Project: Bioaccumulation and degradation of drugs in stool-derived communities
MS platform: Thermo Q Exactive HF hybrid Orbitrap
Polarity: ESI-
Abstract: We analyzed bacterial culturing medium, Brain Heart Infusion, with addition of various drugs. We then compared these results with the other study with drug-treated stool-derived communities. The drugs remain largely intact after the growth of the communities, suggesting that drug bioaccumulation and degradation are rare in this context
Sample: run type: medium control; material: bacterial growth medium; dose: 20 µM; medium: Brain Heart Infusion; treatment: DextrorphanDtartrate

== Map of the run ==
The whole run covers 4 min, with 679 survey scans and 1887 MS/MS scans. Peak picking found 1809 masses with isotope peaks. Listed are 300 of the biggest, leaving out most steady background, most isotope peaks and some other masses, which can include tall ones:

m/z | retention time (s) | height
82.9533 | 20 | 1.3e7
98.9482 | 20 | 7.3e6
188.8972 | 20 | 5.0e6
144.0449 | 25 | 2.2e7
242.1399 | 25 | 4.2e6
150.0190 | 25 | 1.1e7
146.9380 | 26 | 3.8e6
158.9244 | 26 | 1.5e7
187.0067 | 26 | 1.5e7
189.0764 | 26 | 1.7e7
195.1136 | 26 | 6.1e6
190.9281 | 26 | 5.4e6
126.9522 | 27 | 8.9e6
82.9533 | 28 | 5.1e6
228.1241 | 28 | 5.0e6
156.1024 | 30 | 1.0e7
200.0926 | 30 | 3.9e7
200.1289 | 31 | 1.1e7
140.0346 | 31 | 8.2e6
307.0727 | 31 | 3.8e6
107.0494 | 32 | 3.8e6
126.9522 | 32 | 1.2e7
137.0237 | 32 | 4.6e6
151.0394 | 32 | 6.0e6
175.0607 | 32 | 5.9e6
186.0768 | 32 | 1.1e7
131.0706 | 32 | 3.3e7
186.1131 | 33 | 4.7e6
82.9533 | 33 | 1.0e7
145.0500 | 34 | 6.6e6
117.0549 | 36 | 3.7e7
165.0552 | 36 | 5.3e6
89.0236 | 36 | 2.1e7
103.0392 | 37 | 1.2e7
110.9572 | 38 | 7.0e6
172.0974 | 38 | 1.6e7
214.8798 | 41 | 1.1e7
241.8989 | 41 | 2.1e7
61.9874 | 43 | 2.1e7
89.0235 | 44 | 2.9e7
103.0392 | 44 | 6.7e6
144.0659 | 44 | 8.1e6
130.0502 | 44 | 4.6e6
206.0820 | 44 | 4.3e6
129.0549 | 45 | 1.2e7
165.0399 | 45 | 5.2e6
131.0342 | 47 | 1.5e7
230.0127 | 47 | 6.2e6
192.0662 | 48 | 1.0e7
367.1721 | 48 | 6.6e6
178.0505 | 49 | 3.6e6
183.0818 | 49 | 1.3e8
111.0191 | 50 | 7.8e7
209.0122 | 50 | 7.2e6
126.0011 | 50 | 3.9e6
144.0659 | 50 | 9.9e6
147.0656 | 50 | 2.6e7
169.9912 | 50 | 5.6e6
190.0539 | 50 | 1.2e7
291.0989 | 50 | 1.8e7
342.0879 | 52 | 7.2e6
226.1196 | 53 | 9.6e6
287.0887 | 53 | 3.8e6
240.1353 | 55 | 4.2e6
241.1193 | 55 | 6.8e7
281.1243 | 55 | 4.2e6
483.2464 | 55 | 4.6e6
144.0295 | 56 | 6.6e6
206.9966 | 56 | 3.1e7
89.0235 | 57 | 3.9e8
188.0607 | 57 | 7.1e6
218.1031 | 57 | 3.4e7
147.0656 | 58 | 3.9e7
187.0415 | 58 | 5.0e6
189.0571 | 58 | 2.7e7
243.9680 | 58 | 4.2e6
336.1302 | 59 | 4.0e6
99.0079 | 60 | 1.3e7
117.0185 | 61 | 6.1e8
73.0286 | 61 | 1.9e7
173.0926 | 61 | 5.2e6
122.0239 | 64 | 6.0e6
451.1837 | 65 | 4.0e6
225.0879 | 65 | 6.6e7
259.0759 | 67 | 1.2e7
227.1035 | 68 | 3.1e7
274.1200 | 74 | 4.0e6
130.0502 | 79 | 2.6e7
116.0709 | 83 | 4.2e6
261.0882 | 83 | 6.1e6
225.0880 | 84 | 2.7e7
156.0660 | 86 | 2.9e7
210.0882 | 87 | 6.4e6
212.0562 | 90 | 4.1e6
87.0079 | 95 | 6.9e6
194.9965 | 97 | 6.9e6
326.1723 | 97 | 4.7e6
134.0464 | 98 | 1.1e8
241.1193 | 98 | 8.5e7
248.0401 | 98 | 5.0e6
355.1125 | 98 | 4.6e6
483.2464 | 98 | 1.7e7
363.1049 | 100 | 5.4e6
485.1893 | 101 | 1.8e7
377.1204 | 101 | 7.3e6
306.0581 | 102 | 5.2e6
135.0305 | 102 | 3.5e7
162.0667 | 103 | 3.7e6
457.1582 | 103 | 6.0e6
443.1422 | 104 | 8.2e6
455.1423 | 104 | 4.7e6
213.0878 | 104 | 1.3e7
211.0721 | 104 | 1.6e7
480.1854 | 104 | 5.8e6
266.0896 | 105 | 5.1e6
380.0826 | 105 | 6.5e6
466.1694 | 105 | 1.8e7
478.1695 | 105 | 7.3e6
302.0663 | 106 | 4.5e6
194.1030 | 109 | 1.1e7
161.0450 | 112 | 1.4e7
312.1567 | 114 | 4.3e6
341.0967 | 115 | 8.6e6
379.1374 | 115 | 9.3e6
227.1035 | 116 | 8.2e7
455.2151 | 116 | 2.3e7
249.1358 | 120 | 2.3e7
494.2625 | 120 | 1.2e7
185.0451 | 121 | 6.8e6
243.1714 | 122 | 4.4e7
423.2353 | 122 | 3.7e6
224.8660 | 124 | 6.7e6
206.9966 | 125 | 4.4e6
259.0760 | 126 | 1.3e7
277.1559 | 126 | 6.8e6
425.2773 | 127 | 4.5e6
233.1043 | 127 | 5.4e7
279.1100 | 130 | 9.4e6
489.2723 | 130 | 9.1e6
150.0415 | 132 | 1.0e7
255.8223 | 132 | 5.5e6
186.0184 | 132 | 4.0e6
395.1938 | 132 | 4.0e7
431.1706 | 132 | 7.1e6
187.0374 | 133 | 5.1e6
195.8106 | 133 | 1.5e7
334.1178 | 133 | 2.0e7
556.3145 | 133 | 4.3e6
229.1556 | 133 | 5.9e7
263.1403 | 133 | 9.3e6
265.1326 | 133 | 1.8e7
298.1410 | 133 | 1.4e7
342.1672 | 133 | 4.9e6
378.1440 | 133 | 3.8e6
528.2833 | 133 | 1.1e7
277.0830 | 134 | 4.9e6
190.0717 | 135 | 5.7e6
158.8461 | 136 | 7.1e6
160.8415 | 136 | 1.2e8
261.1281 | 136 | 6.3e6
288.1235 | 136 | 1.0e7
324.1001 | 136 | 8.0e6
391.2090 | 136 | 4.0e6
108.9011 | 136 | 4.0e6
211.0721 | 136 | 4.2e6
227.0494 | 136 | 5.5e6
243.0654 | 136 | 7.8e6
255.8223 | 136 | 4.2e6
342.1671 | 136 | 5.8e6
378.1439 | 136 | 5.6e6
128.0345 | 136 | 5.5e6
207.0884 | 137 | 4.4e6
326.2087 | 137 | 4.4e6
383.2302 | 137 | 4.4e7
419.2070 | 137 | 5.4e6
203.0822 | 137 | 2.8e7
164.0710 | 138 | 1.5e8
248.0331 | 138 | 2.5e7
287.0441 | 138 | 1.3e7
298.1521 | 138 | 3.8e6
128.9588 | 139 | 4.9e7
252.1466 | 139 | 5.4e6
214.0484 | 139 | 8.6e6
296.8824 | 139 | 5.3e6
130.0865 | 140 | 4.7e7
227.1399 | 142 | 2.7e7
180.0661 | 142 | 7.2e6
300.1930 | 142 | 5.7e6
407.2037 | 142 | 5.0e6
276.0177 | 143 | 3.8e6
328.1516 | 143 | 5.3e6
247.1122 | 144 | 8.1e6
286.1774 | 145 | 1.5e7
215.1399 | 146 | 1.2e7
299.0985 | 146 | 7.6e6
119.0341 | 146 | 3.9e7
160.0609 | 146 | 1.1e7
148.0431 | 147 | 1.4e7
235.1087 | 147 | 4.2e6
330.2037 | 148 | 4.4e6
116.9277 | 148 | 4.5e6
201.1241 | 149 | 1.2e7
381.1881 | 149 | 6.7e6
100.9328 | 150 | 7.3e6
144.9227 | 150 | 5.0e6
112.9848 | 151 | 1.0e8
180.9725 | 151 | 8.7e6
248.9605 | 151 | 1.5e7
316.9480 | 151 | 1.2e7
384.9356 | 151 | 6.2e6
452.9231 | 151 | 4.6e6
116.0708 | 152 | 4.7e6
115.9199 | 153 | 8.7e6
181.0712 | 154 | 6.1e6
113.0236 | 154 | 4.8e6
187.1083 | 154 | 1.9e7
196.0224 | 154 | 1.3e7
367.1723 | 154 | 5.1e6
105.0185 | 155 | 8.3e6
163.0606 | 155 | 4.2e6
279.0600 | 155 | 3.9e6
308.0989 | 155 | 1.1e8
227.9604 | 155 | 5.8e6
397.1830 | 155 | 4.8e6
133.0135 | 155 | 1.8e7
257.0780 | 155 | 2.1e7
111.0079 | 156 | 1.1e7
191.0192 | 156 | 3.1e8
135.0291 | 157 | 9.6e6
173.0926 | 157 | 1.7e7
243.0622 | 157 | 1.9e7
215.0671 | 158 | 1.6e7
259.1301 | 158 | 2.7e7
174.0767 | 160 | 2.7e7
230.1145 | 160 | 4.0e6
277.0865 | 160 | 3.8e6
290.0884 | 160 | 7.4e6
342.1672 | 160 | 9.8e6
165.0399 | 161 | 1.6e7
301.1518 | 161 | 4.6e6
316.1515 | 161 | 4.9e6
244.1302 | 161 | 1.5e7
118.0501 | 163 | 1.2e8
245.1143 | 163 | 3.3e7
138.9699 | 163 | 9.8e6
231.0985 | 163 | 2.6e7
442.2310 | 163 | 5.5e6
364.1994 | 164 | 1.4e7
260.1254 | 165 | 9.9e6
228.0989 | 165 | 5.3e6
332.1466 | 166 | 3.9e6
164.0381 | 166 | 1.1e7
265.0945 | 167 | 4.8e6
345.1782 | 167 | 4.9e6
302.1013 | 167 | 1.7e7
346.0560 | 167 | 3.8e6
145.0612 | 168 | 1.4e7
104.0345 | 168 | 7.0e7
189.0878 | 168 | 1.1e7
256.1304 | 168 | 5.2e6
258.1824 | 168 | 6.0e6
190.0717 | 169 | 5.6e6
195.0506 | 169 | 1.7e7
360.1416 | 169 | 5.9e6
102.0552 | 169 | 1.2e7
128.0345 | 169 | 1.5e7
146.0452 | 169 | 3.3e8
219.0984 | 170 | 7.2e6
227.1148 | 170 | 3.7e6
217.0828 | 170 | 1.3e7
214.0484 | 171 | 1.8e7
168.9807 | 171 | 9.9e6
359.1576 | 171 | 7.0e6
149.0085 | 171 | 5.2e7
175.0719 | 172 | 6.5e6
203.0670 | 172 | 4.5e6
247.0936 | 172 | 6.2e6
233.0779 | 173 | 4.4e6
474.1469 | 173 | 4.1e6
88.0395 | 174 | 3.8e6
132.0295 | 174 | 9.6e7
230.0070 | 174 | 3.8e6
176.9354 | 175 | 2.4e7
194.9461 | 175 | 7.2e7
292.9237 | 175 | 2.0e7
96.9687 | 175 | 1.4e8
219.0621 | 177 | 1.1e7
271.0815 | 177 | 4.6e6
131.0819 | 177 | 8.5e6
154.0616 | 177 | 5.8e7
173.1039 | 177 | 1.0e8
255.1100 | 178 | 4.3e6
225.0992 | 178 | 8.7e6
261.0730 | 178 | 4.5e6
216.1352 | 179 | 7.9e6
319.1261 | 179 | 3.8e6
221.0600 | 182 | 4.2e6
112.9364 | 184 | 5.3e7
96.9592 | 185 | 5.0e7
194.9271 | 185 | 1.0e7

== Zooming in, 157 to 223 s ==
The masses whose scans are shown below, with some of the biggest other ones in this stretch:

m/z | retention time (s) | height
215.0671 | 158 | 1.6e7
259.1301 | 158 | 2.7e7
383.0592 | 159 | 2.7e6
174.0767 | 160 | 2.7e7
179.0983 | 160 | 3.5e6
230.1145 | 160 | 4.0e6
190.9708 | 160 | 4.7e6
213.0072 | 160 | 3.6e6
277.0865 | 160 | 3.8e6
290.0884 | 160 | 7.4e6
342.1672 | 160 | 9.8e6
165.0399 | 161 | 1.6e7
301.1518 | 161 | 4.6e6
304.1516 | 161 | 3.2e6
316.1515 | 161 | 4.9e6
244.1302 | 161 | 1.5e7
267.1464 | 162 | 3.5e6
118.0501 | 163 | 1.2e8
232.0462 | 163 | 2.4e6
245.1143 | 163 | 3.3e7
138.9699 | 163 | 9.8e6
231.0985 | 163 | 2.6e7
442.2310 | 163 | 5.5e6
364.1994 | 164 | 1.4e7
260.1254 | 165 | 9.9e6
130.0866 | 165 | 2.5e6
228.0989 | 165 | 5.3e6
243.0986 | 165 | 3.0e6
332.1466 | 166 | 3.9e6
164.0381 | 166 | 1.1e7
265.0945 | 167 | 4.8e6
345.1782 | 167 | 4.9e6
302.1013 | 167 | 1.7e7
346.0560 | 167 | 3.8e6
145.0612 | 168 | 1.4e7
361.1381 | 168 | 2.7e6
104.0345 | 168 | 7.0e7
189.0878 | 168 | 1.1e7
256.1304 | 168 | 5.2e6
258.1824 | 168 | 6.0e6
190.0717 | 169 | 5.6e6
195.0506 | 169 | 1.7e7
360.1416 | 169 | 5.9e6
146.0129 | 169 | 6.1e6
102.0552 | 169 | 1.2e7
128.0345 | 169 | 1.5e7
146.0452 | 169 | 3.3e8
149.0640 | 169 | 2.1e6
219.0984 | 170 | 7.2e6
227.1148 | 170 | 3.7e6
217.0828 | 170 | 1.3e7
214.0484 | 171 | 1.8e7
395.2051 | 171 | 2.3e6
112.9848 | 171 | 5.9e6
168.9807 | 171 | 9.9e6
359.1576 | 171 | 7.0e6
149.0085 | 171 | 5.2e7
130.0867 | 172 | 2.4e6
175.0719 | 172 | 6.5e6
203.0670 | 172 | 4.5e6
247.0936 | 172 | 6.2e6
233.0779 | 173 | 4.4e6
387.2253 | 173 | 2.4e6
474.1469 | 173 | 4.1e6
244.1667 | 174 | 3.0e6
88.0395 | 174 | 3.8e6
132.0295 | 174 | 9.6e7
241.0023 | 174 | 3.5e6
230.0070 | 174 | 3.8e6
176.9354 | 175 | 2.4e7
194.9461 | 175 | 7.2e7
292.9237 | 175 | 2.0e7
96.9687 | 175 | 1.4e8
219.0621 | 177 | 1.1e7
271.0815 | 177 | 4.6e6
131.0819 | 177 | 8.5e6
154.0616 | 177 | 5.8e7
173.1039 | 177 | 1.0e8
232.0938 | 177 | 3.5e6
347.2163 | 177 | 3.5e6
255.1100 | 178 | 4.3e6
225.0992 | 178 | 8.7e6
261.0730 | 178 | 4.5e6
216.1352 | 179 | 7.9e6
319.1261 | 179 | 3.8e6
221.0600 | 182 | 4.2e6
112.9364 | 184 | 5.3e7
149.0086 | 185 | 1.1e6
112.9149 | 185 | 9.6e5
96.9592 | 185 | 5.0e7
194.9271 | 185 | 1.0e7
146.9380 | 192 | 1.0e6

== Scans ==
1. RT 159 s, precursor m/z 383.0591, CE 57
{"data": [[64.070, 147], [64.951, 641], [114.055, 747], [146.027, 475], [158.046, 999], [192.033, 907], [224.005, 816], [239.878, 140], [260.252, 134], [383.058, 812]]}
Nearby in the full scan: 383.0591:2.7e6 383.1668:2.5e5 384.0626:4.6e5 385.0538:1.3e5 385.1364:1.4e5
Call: Best ion formula, uncertain: C12H19N2O8S2-.
Fragment ions: 64.951: HS2- | 114.055: C5H8NO2- | 146.027: C5H8NO2S- | 158.046: C6H8NO4- | 192.033: C6H10NO4S- | 224.005: C6H10NO4S2- | 383.058: precursor

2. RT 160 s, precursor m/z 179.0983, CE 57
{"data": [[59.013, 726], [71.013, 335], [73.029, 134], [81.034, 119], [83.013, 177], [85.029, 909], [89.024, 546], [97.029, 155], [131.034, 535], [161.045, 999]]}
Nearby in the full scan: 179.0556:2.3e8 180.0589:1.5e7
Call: No confident match or formula. The spectrum may be mixed.

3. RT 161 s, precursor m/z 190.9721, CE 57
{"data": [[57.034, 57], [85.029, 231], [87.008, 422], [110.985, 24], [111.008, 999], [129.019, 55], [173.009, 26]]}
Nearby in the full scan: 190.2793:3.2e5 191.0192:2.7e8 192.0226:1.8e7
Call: Unassigned. The spectrum may be mixed.

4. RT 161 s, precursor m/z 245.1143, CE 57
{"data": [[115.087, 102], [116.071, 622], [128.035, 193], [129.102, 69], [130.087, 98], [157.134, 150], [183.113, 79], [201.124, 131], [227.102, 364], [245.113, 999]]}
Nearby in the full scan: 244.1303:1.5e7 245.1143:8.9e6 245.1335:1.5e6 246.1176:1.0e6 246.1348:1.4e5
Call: [M-H]- of C10H18N2O5; a weak lead is Val-Glu, CC(C)C(N)C(=O)NC(CCC(=O)O)C(=O)O or something close to it.
Fragment ions: 115.087: C5H11N2O- | 116.071: C5H10NO2- | 128.035: C5H6NO3- | 129.102: C6H13N2O- | 130.087: C6H12NO2- | 157.134: C8H17N2O- | 183.113: C9H15N2O2- | 201.124: C9H17N2O3- | 227.102: C10H15N2O4- | 245.113: precursor

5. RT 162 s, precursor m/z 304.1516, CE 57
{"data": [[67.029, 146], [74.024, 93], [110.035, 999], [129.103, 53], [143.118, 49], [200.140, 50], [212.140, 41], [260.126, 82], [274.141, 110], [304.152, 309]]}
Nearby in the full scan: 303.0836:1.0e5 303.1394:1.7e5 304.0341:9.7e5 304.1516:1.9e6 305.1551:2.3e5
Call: Best ion formula, uncertain: C12H22N3O6-.
Fragment ions: 67.029: C3H3N2- | 74.024: C2H4NO2- | 110.035: C4H4N3O- | 129.103: C6H13N2O- | 143.118: C7H15N2O- | 200.140: C9H18N3O2- | 212.140: C10H18N3O2- | 274.141: C11H20N3O5- | 304.152: precursor

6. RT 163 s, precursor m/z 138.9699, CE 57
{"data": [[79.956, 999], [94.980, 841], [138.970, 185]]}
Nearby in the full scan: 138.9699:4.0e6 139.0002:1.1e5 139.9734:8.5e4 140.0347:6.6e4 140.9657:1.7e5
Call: Likely Sulfoacetic acid, O=C(O)CS(=O)(=O)O (C2H4O5S, [M-H]-).
Fragment ions: 94.980: CH3O3S- | 138.970: precursor
Possible structures for C2H4O5S [M-H]- (probability): Sulfoacetic acid, O=C(O)CS(=O)(=O)O (80%) | none of these (20%)

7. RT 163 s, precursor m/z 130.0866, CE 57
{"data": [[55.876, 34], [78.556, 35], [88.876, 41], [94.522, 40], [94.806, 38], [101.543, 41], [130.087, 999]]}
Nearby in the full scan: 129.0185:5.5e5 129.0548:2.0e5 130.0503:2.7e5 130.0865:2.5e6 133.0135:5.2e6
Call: Ion formula C6H12NO2-; adduct and structure open. May be an in-source fragment.

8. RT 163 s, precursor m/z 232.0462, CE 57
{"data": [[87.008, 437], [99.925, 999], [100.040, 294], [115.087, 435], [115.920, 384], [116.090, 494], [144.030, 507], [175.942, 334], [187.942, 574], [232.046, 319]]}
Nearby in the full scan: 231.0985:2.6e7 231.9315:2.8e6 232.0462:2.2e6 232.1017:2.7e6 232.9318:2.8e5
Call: Ion formula C8H10NO7-; adduct and structure open. Some main peaks are unassigned, so the spectrum may be mixed. The spectrum may be mixed.

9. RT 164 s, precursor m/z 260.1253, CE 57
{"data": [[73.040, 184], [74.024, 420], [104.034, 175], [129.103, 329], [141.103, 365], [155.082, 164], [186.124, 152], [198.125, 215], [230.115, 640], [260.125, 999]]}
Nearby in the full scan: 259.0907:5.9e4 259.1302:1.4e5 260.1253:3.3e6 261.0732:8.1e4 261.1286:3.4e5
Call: Losses from the precursor: CH2O to 230.115, C2H2O3 to 186.124. Ranked ion formulas (unconfirmed): C10H18N3O5- 0.85. The first would be C10H19N3O5 as [M-H]-. Under C10H18N3O5-: fragment formulas: 230.115 C9H16N3O4-, 198.125 C9H16N3O2-, 186.124 C8H16N3O2-, 155.082 C7H11N2O2-, 141.103 C7H13N2O-, 129.103 C6H13N2O-, 104.034 C3H6NO3-, 74.024 C2H4NO2-, 73.040 C2H5N2O-.

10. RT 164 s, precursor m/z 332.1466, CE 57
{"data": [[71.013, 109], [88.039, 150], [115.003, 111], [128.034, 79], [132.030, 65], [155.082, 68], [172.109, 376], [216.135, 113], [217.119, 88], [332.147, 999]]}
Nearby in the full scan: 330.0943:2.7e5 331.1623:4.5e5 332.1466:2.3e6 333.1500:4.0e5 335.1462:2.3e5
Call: [M-H]- of C13H23N3O7; a weak lead is Val-Thr-Asp, CC(C)C(N)C(=O)NC(C(=O)NC(CC(=O)O)C(=O)O)C(C)O or something close to it.
Fragment ions: 71.013: C3H3O2- | 88.039: C3H6NO2- | 115.003: C4H3O4- | 128.034: C5H6NO3- | 132.030: C4H6NO4- | 155.082: C7H11N2O2- | 172.109: C7H14N3O2- | 217.119: C9H17N2O4- | 332.147: precursor

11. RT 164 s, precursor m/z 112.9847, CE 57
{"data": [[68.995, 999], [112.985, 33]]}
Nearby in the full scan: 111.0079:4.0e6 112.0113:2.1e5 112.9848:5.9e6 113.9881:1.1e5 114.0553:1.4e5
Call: Likely Trifluoroacetic acid, O=C(O)C(F)(F)F (C2HF3O2, [M-H]-). Likely class: Carboxylic acids and derivatives. A better scan would help confirm this.
Fragment ions: 68.995: CF3- | 112.985: precursor
Possible structures for C2HF3O2 [M-H]- (probability): Trifluoroacetic acid, O=C(O)C(F)(F)F (78%) | none of these (22%)

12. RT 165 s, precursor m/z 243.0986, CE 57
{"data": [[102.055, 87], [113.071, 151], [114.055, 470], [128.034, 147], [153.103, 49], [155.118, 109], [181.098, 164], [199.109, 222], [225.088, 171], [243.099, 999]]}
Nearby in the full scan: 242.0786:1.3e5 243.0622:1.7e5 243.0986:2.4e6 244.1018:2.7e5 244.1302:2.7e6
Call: [M-H]- of C10H16N2O5; a weak lead is Prolylglutamic acid, O=C(O)CCC(NC(=O)C1CCCN1)C(=O)O or something close to it.
Fragment ions: 102.055: C4H8NO2- | 113.071: C5H9N2O- | 114.055: C5H8NO2- | 128.034: C5H6NO3- | 153.103: C8H13N2O- | 155.118: C8H15N2O- | 181.098: C9H13N2O2- | 199.109: C9H15N2O3- | 225.088: C10H13N2O4- | 243.099: precursor

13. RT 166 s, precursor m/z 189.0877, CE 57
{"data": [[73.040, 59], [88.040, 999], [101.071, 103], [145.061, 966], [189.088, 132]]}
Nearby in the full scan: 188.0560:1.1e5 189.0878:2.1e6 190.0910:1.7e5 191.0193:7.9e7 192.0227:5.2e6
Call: [M-H]- of C7H14N2O4; a weak lead is H-thr-ala-oh, CC(NC(=O)C(N)C(C)O)C(=O)O or something close to it. Likely class: Carboxylic acids and derivatives.
Fragment ions: 73.040: C2H5N2O- | 88.040: C3H6NO2- | 101.071: C4H9N2O- | 145.061: C5H9N2O3- | 189.088: precursor

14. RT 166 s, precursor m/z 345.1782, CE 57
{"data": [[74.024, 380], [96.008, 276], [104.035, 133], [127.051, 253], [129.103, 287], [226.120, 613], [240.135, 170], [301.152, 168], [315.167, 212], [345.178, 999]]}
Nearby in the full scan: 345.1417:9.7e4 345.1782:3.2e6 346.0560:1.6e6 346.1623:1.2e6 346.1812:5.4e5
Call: Likely magnesium adduct ion: MgC18H27NO4-.

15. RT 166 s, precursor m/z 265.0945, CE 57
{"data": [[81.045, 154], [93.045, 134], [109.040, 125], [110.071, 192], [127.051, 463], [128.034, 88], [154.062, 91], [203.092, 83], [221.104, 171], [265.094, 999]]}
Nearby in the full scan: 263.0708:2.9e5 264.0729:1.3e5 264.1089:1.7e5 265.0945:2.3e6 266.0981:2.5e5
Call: [M-H]- of C11H14N4O4; probably O=C1CCC(C(=O)NC(Cc2cnc[nH]2)C(=O)O)N1 or a near isomer.
Fragment ions: 81.045: C4H5N2- | 93.045: C5H5N2- | 109.040: C5H5N2O- | 110.071: C5H8N3- | 127.051: C5H7N2O2- | 128.034: C5H6NO3- | 154.062: C6H8N3O2- | 203.092: C10H11N4O- | 221.104: C10H13N4O2- | 265.094: precursor

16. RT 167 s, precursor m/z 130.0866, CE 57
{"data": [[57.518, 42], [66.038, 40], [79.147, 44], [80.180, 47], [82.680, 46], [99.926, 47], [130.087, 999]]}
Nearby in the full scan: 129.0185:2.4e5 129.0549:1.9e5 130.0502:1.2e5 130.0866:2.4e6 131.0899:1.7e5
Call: Best ion formula, uncertain: C6H12NO2-. A better scan would help confirm this.

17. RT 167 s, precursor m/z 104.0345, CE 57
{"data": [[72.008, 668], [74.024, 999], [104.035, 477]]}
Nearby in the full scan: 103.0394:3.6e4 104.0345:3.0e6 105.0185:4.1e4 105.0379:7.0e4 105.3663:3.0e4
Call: Likely formula C3H7NO3 ([M-H]-, ion C3H6NO3-).
Fragment ions: 72.008: C2H2NO2- | 74.024: C2H4NO2- | 104.035: precursor
Possible structures for C3H7NO3 [M-H]- (probability): SERINE, NC(CO)C(=O)O (48%) | 2,3-dihydroxypropanamide, NC(=O)C(O)CO (13%) | none of these (39%)

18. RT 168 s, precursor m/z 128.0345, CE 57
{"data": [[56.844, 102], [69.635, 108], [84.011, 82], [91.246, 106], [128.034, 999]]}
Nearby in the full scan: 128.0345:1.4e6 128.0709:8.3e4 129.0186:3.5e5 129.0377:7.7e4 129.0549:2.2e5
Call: Ion formula C5H6NO3-; adduct and structure open. A better scan would help confirm this.

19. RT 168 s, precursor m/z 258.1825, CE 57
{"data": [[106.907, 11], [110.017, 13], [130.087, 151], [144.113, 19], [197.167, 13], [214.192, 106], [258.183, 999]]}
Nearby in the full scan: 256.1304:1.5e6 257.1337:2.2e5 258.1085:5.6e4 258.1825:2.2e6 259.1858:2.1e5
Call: [M-H]- of C12H25N3O3; probably H-Lys-Leu-OH, CC(C)CC(NC(=O)C(N)CCCCN)C(=O)O or a near isomer. Likely class: Carboxylic acids and derivatives.
Fragment ions: 130.087: C6H12NO2- | 144.113: C6H14N3O- | 214.192: C11H24N3O- | 258.183: precursor
Possible structures for C12H25N3O3 [M-H]- (probability): H-Lys-Leu-OH, CC(C)CC(NC(=O)C(N)CCCCN)C(=O)O (38%) | Lysyl-Isoleucine, CCC(C)C(NC(=O)C(N)CCCCN)C(=O)O (14%) | none of these (48%)

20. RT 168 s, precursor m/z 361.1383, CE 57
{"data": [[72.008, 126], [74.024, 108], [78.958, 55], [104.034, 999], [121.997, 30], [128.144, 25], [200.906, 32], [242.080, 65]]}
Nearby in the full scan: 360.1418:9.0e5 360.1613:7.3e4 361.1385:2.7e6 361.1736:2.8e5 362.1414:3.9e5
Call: Ranked ion formulas (unconfirmed): C18H21N2O6- 0.33.

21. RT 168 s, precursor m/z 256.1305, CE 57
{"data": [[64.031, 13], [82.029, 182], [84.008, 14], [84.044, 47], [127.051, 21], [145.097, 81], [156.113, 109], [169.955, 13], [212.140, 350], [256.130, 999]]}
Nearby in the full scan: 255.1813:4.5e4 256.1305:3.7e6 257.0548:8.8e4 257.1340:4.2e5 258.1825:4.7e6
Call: [M-H]- of C11H19N3O4; probably PyroGlu-Lys, NCCCCC(NC(=O)C1CCC(=O)N1)C(=O)O or a near isomer.
Fragment ions: 82.029: C4H4NO- | 84.008: C3H2NO2- | 84.044: C4H6NO- | 127.051: C5H7N2O2- | 145.097: C6H13N2O2- | 156.113: C7H14N3O- | 212.140: C10H18N3O2- | 256.130: precursor

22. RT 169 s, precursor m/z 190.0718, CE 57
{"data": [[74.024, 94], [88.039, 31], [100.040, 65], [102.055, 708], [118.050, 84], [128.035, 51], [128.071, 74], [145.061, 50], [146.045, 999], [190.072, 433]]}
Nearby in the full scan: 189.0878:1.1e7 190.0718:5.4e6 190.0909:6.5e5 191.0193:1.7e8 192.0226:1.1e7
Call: Tentatively N-lactoylthreonine, CC(O)C(=O)NC(C(=O)O)C(C)O (C7H13NO5, [M-H]-).
Fragment ions: 74.024: C2H4NO2- | 100.040: C4H6NO2- | 102.055: C4H8NO2- | 118.050: C4H8NO3- | 128.035: C5H6NO3- | 128.071: C6H10NO2- | 146.045: C5H8NO4- | 190.072: precursor
Possible structures for C7H13NO5 [M-H]- (probability): N-lactoylthreonine, CC(O)C(=O)NC(C(=O)O)C(C)O (65%) | none of these (35%)

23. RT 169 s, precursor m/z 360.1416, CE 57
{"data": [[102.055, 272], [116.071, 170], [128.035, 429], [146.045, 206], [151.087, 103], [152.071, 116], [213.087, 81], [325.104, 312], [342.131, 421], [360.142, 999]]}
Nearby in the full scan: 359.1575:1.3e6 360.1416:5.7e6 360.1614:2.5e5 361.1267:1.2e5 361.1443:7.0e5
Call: [M-H]- of C14H23N3O8; a weak lead is Asp-Val-Glu, CC(C)C(NC(=O)C(N)CC(=O)O)C(=O)NC(CCC(=O)O)C(=O)O or something close to it.
Fragment ions: 102.055: C4H8NO2- | 116.071: C5H10NO2- | 128.035: C5H6NO3- | 146.045: C5H8NO4- | 151.087: C8H11N2O- | 152.071: C8H10NO2- | 213.087: C9H13N2O4- | 325.104: C14H17N2O7- | 342.131: C14H20N3O7- | 360.142: precursor

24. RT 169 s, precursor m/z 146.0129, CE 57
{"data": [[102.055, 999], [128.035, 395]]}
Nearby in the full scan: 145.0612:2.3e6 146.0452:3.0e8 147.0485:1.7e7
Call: No annotation. The spectrum may be mixed.

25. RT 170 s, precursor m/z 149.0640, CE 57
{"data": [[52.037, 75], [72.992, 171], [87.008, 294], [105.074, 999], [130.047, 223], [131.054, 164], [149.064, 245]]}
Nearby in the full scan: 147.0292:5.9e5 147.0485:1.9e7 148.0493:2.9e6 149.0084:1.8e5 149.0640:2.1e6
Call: Best ion formula, uncertain: C6H13O2S-. A better scan would help confirm this.
Fragment ions: 105.074: C5H13S- | 131.054: C6H11OS- | 149.064: precursor

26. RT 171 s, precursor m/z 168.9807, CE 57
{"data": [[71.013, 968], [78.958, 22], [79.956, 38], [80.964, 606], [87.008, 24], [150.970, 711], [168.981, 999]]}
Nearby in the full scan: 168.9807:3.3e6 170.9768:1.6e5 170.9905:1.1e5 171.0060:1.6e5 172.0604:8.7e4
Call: Likely 3-sulfolactic acid, O=C(O)C(O)CS(=O)(=O)O (C3H6O6S, [M-H]-).
Fragment ions: 71.013: C3H3O2- | 80.964: HO3S- | 150.970: C3H3O5S- | 168.981: precursor
Possible structures for C3H6O6S [M-H]- (probability): 3-sulfolactic acid, O=C(O)C(O)CS(=O)(=O)O (77%) | none of these (23%)

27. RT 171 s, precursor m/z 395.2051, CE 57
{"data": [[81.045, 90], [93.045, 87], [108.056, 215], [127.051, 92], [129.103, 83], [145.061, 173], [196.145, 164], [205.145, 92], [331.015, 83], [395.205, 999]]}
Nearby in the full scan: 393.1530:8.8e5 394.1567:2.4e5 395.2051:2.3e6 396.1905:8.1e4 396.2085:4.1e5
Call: Likely formula C17H28N6O5 ([M-H]-, ion C17H27N6O5-).
Fragment ions: 81.045: C4H5N2- | 93.045: C5H5N2- | 108.056: C5H6N3- | 127.051: C5H7N2O2- | 129.103: C6H13N2O- | 145.061: C5H9N2O3- | 395.205: precursor
Possible structures for C17H28N6O5 [M-H]- (probability): CC(C)CC(NC(=O)C(N)Cc1cnc[nH]1)C(=O)NC(CCC(N)=O)C(=O)O (7%) | CCC(C)C(NC(=O)C(N)Cc1cnc[nH]1)C(=O)NC(CCC(N)=O)C(=O)O (6%) | none of these (87%)

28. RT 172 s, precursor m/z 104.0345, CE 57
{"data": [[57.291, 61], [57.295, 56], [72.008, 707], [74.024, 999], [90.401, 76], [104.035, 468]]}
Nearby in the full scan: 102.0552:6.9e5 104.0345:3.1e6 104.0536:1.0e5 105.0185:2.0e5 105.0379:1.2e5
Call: Likely SERINE, NC(CO)C(=O)O (C3H7NO3, [M-H]-). A better scan would help confirm this.
Fragment ions: 72.008: C2H2NO2- | 74.024: C2H4NO2- glycinate | 104.035: precursor
Possible structures for C3H7NO3 [M-H]- (probability): SERINE, NC(CO)C(=O)O (86%) | none of these (14%)

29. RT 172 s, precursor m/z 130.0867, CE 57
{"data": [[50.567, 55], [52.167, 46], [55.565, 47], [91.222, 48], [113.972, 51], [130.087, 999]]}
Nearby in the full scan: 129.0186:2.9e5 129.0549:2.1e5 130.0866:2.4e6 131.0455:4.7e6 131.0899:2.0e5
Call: Best ion formula, uncertain: C6H12NO2-. A better scan would help confirm this.

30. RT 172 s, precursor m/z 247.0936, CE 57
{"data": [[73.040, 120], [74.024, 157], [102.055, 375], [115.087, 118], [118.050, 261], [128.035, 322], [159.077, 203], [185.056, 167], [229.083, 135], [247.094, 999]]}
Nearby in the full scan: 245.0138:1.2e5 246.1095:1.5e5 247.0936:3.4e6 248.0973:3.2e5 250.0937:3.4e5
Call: [M-H]- of C9H16N2O6; a weak lead is Thr-Glu, CC(O)C(N)C(=O)NC(CCC(=O)O)C(=O)O or something close to it.
Fragment ions: 73.040: C2H5N2O- | 74.024: C2H4NO2- | 102.055: C4H8NO2- | 115.087: C5H11N2O- | 118.050: C4H8NO3- | 128.035: C5H6NO3- | 159.077: C6H11N2O3- | 185.056: C7H9N2O4- | 229.083: C9H13N2O5- | 247.094: precursor

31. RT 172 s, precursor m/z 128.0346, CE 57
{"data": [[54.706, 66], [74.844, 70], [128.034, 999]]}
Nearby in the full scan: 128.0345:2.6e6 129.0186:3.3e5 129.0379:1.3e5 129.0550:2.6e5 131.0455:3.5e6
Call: Ion formula C5H6NO3-; adduct and structure open. Another ion of the same compound would help confirm this.

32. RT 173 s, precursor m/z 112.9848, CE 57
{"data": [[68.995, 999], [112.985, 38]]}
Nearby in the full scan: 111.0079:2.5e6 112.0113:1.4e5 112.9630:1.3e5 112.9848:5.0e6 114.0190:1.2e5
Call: Likely formula C2HF3O2 ([M-H]-, ion C2F3O2-). A better scan would help confirm this.
Fragment ions: 68.995: CF3- | 112.985: precursor
Possible structures for C2HF3O2 [M-H]- (probability): Trifluoroacetic acid, O=C(O)C(F)(F)F (43%) | 2,2-difluoro-2-hydroxyacetyl fluoride, O=C(F)C(O)(F)F (4%) | none of these (53%)

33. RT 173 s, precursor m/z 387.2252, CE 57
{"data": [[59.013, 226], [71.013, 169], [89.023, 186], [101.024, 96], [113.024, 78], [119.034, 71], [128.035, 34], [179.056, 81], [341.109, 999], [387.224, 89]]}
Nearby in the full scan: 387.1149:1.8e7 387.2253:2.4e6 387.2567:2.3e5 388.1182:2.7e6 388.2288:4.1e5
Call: Likely magnesium adduct ion: MgC15H38NO6Cl-. The spectrum may be mixed.

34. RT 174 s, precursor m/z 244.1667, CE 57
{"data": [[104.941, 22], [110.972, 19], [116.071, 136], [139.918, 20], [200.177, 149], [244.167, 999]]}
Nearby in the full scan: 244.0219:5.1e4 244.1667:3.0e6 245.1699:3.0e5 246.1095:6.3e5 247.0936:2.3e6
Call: Likely formula C11H23N3O3 ([M-H]-, ion C11H22N3O3-).
Fragment ions: 116.071: C5H10NO2- | 200.177: C10H22N3O- | 244.167: precursor
Possible structures for C11H23N3O3 [M-H]- (probability): Lysylvaline, CC(C)C(NC(=O)C(N)CCCCN)C(=O)O (22%) | CCNCCCNC(=O)NC(C(=O)O)C(C)C (3%) | none of these (75%)

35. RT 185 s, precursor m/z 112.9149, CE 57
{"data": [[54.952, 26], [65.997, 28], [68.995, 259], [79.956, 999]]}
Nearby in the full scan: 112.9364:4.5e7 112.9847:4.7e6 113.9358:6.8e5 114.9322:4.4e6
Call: Likely inorganic or metal-containing ion. The spectrum may be mixed.

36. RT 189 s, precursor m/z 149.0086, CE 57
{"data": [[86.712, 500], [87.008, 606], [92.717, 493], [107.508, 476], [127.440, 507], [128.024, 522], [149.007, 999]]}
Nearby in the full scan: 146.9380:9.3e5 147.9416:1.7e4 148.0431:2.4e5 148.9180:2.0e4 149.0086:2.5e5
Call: Ion formula C4H5O6-; adduct and structure open. A better scan would help confirm this. Some main peaks are unassigned, so the spectrum may be mixed.

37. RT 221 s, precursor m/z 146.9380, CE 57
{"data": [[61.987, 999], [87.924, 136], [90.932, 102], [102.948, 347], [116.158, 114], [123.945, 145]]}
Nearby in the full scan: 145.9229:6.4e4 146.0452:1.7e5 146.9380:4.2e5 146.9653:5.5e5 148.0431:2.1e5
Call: Likely inorganic or metal-containing ion. The spectrum may be mixed.

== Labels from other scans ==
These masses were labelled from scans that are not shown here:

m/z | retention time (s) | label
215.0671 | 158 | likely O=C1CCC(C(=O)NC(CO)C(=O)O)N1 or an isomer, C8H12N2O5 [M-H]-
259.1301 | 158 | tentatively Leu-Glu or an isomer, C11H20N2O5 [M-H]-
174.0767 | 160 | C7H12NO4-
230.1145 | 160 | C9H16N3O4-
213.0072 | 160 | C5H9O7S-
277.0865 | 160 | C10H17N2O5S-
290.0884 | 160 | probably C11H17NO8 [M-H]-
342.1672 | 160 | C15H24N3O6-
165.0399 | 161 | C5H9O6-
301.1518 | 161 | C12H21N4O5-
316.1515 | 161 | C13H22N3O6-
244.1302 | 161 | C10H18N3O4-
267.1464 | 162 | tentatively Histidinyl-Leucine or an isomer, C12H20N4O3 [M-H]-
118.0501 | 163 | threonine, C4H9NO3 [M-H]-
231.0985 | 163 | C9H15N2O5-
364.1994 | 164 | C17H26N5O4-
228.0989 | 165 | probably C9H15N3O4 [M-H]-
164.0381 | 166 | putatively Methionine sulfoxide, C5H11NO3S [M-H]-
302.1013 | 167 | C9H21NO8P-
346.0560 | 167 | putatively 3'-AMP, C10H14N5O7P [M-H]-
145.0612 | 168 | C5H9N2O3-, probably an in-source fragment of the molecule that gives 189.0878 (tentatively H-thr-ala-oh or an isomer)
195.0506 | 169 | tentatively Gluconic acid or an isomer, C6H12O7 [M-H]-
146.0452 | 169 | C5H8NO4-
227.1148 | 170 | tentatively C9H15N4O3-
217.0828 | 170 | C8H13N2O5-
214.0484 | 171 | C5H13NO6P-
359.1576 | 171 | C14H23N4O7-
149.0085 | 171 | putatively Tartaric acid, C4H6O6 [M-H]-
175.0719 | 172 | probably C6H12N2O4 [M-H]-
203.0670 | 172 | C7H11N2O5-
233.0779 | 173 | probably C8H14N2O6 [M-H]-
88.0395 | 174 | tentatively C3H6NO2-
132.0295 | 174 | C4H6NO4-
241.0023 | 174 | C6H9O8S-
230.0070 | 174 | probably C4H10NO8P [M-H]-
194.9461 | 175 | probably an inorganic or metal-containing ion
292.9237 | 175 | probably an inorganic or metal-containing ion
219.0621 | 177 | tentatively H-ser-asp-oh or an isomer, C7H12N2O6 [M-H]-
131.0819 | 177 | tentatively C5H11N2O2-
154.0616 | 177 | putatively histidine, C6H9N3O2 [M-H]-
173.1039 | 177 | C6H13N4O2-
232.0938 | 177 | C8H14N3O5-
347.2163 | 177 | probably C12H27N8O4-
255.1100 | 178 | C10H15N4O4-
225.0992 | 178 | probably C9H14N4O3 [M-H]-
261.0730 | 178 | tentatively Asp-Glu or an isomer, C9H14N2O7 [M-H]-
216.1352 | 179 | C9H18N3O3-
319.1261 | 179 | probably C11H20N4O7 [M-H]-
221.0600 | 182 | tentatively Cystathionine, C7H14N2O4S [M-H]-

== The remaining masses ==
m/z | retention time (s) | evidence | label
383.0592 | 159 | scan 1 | tentatively C12H19N2O8S2-
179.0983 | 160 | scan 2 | unknown
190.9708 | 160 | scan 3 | unknown
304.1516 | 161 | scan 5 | tentatively C12H22N3O6-
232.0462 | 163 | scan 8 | probably C8H10NO7- (the spectrum may be mixed)
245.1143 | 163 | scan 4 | tentatively Val-Glu or an isomer, C10H18N2O5 [M-H]-
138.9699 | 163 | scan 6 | likely Sulfoacetic acid, C2H4O5S [M-H]-
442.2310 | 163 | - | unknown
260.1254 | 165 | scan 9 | unknown
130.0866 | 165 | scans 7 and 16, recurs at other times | probably C6H12NO2- (perhaps background, or a peak's tail)
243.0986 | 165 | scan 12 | tentatively Prolylglutamic acid or an isomer, C10H16N2O5 [M-H]-
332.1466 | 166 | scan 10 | tentatively Val-Thr-Asp or an isomer, C13H23N3O7 [M-H]-
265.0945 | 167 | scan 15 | likely O=C1CCC(C(=O)NC(Cc2cnc[nH]2)C(=O)O)N1 or an isomer, C11H14N4O4 [M-H]-
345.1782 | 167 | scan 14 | probably a magnesium adduct ion
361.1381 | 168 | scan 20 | unknown
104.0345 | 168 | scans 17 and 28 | likely SERINE, C3H7NO3 [M-H]-
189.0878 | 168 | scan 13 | tentatively H-thr-ala-oh or an isomer, C7H14N2O4 [M-H]-
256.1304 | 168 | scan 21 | likely PyroGlu-Lys or an isomer, C11H19N3O4 [M-H]-
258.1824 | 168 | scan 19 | likely H-Lys-Leu-OH or an isomer, C12H25N3O3 [M-H]-
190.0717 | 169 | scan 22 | tentatively N-lactoylthreonine, C7H13NO5 [M-H]-
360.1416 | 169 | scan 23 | tentatively Asp-Val-Glu or an isomer, C14H23N3O8 [M-H]-
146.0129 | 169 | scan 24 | unknown
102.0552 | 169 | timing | probably an in-source fragment of the molecule that gives 360.1416 (tentatively Asp-Val-Glu or an isomer)
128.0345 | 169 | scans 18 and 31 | probably C5H6NO3-
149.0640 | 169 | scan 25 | tentatively C6H13O2S-
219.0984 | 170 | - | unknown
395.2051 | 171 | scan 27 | probably C17H28N6O5 [M-H]-
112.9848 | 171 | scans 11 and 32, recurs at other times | likely Trifluoroacetic acid, C2HF3O2 [M-H]-, usually a lab contaminant (perhaps background, or a peak's tail)
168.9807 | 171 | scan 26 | likely 3-sulfolactic acid, C3H6O6S [M-H]-
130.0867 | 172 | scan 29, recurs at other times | tentatively C6H12NO2- (perhaps background, or a peak's tail)
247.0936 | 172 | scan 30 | tentatively Thr-Glu or an isomer, C9H16N2O6 [M-H]-
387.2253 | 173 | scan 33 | probably a magnesium adduct ion
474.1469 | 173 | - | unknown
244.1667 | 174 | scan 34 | probably C11H23N3O3 [M-H]-
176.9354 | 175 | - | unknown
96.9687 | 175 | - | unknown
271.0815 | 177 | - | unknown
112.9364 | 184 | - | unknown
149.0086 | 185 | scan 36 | probably C4H5O6- (the spectrum may be mixed)
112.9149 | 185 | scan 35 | probably an inorganic or metal-containing ion
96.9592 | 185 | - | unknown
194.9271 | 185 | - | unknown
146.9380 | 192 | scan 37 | probably an inorganic or metal-containing ion

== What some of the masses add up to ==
- At 168 s, 2 masses probably come from one molecule, tentatively H-thr-ala-oh or an isomer (C7H14N2O4): 189.0878 [M-H]- and 145.0612 fragment.
- At 169 s, 2 masses probably come from one molecule, tentatively Asp-Val-Glu or an isomer (C14H23N3O8): 360.1416 [M-H]- and 102.0552 fragment.